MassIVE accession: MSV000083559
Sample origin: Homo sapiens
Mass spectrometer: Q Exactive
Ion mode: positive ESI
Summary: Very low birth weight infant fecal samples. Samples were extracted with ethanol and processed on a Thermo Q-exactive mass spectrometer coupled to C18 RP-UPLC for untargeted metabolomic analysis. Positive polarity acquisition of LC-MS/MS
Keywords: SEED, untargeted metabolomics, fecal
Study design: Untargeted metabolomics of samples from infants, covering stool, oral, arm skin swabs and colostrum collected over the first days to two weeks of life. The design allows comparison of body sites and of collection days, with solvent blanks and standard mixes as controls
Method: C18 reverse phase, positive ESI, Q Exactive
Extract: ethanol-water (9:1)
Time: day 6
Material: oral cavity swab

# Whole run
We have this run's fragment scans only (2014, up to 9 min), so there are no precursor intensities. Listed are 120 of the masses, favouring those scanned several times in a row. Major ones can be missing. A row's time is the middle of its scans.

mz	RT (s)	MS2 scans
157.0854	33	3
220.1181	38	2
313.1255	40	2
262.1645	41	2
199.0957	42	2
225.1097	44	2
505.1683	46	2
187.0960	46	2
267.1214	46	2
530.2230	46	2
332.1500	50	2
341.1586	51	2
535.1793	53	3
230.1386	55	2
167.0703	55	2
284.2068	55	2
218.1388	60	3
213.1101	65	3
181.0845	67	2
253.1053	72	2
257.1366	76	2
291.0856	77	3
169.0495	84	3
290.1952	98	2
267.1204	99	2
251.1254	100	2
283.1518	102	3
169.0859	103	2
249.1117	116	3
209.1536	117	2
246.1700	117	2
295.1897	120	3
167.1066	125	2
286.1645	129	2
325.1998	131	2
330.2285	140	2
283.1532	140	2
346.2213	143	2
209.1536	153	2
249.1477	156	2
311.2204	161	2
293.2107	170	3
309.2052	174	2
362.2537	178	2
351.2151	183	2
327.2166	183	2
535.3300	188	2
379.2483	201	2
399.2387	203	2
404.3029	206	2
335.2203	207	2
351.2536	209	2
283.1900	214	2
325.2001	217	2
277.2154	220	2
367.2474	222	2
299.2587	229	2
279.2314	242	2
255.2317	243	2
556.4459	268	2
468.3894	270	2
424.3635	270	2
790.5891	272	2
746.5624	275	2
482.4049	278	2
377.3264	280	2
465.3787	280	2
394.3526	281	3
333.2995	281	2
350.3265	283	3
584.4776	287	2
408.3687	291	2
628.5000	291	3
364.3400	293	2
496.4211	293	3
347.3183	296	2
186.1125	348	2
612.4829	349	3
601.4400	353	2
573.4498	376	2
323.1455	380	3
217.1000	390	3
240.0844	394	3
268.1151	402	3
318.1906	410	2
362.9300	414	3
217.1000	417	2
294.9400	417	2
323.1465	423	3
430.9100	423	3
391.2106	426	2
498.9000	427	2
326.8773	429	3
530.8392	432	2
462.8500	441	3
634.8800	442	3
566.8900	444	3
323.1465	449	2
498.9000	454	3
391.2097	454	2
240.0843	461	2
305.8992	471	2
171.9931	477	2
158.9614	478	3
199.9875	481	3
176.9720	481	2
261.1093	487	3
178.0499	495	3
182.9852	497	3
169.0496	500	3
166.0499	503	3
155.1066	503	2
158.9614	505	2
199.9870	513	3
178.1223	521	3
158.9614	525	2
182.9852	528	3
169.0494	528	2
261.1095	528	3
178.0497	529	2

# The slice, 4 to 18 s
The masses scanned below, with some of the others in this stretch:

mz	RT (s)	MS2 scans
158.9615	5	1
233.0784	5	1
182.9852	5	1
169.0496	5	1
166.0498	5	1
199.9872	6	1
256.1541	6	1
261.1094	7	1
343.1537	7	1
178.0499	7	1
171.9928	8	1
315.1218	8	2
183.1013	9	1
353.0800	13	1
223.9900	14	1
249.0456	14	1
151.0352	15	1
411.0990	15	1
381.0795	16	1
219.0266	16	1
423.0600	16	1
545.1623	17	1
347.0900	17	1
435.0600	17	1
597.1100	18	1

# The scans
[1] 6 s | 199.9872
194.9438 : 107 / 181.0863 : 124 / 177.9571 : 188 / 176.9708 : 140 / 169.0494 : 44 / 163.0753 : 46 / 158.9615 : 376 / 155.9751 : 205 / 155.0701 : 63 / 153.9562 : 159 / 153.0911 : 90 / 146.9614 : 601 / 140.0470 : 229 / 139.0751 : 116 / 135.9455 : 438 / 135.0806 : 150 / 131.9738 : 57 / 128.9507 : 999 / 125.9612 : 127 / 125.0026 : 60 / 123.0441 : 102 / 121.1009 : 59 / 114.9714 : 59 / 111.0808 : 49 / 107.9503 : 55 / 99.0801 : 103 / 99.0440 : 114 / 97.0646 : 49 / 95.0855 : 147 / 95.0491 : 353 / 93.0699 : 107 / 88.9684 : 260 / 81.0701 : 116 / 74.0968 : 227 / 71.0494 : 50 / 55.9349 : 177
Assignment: Probably not a sample metabolite as such: iron adduct ion, FeC5H8N2O3+. This scan alone may not settle the call.

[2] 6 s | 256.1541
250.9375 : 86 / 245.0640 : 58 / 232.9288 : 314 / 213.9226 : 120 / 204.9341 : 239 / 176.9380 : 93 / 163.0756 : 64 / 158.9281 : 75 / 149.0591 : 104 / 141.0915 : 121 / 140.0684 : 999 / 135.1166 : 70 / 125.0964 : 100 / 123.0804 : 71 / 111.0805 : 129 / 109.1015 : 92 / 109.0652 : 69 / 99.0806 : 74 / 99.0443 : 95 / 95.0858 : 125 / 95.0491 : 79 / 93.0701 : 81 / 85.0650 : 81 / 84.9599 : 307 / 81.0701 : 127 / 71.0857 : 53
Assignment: Ion formula C13H22NO4+; adduct and structure open. Another ion of the same compound would help confirm this. Much of the strong signal is not assigned to this ion.

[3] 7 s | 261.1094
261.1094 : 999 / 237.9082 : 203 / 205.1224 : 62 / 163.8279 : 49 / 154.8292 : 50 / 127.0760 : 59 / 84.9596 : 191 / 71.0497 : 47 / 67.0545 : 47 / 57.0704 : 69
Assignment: Ion formula C13H18NaO4+; adduct and structure open. Another ion of the same compound would help confirm this.

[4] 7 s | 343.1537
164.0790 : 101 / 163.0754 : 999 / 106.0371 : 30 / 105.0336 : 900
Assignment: Peaks explained: 163.0754 C10H11O2+, 105.0336 C7H5O+. [M+H]+ of C20H22O5; best candidate, uncertain: Di(propylene glycol) dibenzoate, CC(COCC(C)OC(=O)c1ccccc1)OC(=O)c1ccccc1. Likely class: Benzene and substituted derivatives.
Structure candidates for C20H22O5 [M+H]+, most likely first: Di(propylene glycol) dibenzoate, CC(COCC(C)OC(=O)c1ccccc1)OC(=O)c1ccccc1 (0.61); 2-(2-benzoyloxypropoxy)propyl benzoate, CC(COC(=O)c1ccccc1)OCC(C)OC(=O)c1ccccc1 (0.11); 3-(3-benzoyloxypropoxy)propyl benzoate, O=C(OCCCOCCCOC(=O)c1ccccc1)c1ccccc1 (0.10); 2-(1-benzoyloxypropan-2-yloxy)propyl benzoate, CC(COC(=O)c1ccccc1)OC(C)COC(=O)c1ccccc1 (0.09); something else (0.09)

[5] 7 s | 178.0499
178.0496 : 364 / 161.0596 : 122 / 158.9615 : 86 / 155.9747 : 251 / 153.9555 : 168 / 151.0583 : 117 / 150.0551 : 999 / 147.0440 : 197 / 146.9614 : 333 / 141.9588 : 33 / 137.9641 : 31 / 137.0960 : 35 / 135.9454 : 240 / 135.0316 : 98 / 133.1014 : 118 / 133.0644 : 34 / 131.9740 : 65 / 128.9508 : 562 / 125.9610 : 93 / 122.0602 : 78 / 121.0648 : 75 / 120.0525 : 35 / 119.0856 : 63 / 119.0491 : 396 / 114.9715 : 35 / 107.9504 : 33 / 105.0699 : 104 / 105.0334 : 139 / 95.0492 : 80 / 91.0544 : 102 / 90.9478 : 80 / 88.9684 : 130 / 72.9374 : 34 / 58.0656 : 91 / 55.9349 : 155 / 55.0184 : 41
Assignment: Neutral losses: CO to 150.0551. Tentative composition C9H8NO3+.

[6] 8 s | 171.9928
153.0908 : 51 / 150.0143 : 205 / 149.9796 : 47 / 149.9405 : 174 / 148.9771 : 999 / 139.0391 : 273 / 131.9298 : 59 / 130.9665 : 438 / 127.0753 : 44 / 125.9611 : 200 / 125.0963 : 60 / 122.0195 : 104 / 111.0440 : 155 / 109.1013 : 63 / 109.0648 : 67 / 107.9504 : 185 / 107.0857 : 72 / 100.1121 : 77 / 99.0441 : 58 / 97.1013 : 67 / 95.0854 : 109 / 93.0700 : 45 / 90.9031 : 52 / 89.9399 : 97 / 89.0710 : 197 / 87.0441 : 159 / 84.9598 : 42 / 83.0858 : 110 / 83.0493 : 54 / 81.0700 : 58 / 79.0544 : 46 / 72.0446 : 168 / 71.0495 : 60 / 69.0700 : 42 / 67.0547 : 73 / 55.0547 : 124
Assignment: Probably not a sample metabolite as such: iron adduct ion, FeC4H8N2O2+. This scan alone may not settle the call.

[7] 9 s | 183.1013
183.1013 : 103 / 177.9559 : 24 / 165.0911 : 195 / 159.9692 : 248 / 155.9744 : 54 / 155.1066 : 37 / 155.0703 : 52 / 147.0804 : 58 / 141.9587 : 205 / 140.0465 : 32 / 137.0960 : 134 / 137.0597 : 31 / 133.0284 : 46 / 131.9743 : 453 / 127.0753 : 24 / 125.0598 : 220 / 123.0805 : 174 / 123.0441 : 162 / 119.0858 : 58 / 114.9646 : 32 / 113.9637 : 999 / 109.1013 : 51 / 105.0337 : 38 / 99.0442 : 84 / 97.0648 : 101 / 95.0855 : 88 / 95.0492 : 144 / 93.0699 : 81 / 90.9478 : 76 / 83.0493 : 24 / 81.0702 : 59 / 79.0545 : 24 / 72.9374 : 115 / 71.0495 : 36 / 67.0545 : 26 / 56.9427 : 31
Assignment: Neutral losses: H2O to 165.0911, CH2O2 to 137.0960. Ion C10H15O3+, likely [M+H]+ of C10H14O3; structure open. Much of the strong signal is not assigned to this ion.

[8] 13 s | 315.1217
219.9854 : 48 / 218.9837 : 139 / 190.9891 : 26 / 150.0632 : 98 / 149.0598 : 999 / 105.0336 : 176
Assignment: Likely Diethylene glycol dibenzoate, O=C(OCCOCCOC(=O)c1ccccc1)c1ccccc1 (C18H18O5, [M+H]+). This scan alone may not settle the call.
Structure candidates for C18H18O5 [M+H]+, most likely first: Diethylene glycol dibenzoate, O=C(OCCOCCOC(=O)c1ccccc1)c1ccccc1 (0.72); something else (0.28)

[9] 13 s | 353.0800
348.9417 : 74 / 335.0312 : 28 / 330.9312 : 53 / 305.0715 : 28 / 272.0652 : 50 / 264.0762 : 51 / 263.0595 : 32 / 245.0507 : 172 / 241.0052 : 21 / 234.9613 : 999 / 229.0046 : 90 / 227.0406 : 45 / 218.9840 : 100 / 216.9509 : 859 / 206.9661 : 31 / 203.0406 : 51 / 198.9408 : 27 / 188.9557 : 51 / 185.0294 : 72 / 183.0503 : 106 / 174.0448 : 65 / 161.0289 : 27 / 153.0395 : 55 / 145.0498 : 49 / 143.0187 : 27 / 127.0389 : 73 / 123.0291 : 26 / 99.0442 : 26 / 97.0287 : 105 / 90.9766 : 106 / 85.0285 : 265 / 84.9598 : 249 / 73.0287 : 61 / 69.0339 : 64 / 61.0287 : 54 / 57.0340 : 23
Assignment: Fragments with one fitting formula: 85.0285 C4H5O2+, 73.0287 C3H5O2+, 61.0287 C2H5O2+.

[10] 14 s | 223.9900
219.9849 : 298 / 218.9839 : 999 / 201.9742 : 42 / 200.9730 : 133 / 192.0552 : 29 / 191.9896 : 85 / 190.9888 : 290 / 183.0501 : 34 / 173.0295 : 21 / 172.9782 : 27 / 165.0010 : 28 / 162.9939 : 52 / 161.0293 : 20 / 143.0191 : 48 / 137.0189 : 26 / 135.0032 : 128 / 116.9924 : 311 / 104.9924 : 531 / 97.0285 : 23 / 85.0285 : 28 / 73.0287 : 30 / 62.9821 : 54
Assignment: Reads as inorganic or metal-containing ion. This scan alone may not settle the call.

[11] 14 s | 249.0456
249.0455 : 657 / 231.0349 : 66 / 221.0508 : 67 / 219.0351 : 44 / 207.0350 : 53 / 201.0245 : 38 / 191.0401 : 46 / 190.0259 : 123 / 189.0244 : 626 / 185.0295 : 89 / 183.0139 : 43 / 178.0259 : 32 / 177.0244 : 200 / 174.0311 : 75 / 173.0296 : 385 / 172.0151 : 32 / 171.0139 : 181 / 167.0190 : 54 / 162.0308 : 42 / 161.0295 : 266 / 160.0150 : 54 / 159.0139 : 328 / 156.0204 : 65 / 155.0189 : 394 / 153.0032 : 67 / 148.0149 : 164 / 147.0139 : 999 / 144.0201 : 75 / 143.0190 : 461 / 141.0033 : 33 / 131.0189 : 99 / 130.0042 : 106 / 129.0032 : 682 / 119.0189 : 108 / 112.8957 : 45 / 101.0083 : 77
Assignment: Neutral losses: C2H4O2 to 189.0244. Candidate ion formulas, none certain: C6H9N4O7+ 0.24.

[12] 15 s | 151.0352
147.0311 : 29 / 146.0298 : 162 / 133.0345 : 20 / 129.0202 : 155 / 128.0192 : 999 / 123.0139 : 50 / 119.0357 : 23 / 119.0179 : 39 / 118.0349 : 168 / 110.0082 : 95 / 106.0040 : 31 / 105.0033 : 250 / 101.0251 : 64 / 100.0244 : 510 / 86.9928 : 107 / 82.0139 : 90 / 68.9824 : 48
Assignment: Probably not a sample metabolite as such: magnesium adduct ion, MgC5H7N2O2+.

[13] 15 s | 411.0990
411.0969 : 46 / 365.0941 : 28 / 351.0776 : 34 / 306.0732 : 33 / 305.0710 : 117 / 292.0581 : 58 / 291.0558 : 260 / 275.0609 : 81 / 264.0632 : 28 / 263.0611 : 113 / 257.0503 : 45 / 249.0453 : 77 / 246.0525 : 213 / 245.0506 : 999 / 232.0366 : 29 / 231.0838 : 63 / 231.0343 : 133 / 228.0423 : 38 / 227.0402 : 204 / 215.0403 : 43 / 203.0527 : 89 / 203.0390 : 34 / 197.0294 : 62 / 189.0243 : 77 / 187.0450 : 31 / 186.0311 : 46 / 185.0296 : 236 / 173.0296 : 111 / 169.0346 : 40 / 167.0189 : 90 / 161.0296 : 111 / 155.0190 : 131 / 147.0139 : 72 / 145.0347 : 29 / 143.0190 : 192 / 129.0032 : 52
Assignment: Neutral losses: C6H12O6 to 231.0343. Candidate ion formulas, none certain: C12H19N4O12+ 0.18.

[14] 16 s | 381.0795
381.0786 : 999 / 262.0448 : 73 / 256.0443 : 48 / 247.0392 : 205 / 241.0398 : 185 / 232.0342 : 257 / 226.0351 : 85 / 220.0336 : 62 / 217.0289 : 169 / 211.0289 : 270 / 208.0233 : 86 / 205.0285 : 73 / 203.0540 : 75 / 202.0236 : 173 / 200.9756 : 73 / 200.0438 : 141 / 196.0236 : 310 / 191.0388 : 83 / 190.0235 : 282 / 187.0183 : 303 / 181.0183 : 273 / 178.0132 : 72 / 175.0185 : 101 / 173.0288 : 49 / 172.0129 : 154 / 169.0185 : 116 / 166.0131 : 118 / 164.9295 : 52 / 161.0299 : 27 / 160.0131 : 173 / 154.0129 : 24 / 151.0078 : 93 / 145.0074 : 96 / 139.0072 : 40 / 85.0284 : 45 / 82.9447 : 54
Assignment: Tentative composition C12H22KO11+. This scan alone may not settle the call.

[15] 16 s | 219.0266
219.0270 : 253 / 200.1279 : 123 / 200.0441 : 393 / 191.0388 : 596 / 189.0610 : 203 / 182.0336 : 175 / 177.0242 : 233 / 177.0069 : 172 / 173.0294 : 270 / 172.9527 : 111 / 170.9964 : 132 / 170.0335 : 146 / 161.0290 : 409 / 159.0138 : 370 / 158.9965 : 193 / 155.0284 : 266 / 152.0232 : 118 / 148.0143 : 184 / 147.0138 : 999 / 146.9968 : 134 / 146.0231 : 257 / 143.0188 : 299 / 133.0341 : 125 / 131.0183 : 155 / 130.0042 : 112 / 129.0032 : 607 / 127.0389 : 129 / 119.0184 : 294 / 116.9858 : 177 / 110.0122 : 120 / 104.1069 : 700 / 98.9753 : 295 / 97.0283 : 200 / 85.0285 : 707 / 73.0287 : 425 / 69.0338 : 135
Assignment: Fragment formulas: 97.0283 C5H5O2+, 85.0285 C4H5O2+, 73.0287 C3H5O2+. Tentative composition C6H12KO6+. Much of the strong signal is not assigned to this ion.

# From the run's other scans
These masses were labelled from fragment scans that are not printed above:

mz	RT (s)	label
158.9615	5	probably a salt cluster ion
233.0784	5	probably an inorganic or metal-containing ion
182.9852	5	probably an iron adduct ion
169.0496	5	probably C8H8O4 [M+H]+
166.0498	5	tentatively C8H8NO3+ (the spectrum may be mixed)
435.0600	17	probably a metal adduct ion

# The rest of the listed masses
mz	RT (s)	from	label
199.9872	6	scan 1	probably an iron adduct ion
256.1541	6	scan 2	probably C13H22NO4+ (the spectrum may be mixed)
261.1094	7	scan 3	probably C13H18NaO4+
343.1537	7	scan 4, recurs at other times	tentatively Di(propylene glycol) dibenzoate, C20H22O5 [M+H]+, usually a lab contaminant (perhaps background, or a peak's tail)
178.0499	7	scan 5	tentatively C9H8NO3+
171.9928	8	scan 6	probably an iron adduct ion
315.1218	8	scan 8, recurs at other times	likely Diethylene glycol dibenzoate, C18H18O5 [M+H]+, usually a lab contaminant (perhaps background, or a peak's tail)
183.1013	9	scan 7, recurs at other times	probably C10H14O3 [M+H]+ (the spectrum may be mixed) (perhaps background, or a peak's tail)
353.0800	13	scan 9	no label
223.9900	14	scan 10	probably an inorganic or metal-containing ion
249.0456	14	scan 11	no label
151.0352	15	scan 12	probably a magnesium adduct ion
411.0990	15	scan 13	no label
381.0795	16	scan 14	tentatively C12H22KO11+
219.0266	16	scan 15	tentatively C6H12KO6+ (the spectrum may be mixed)
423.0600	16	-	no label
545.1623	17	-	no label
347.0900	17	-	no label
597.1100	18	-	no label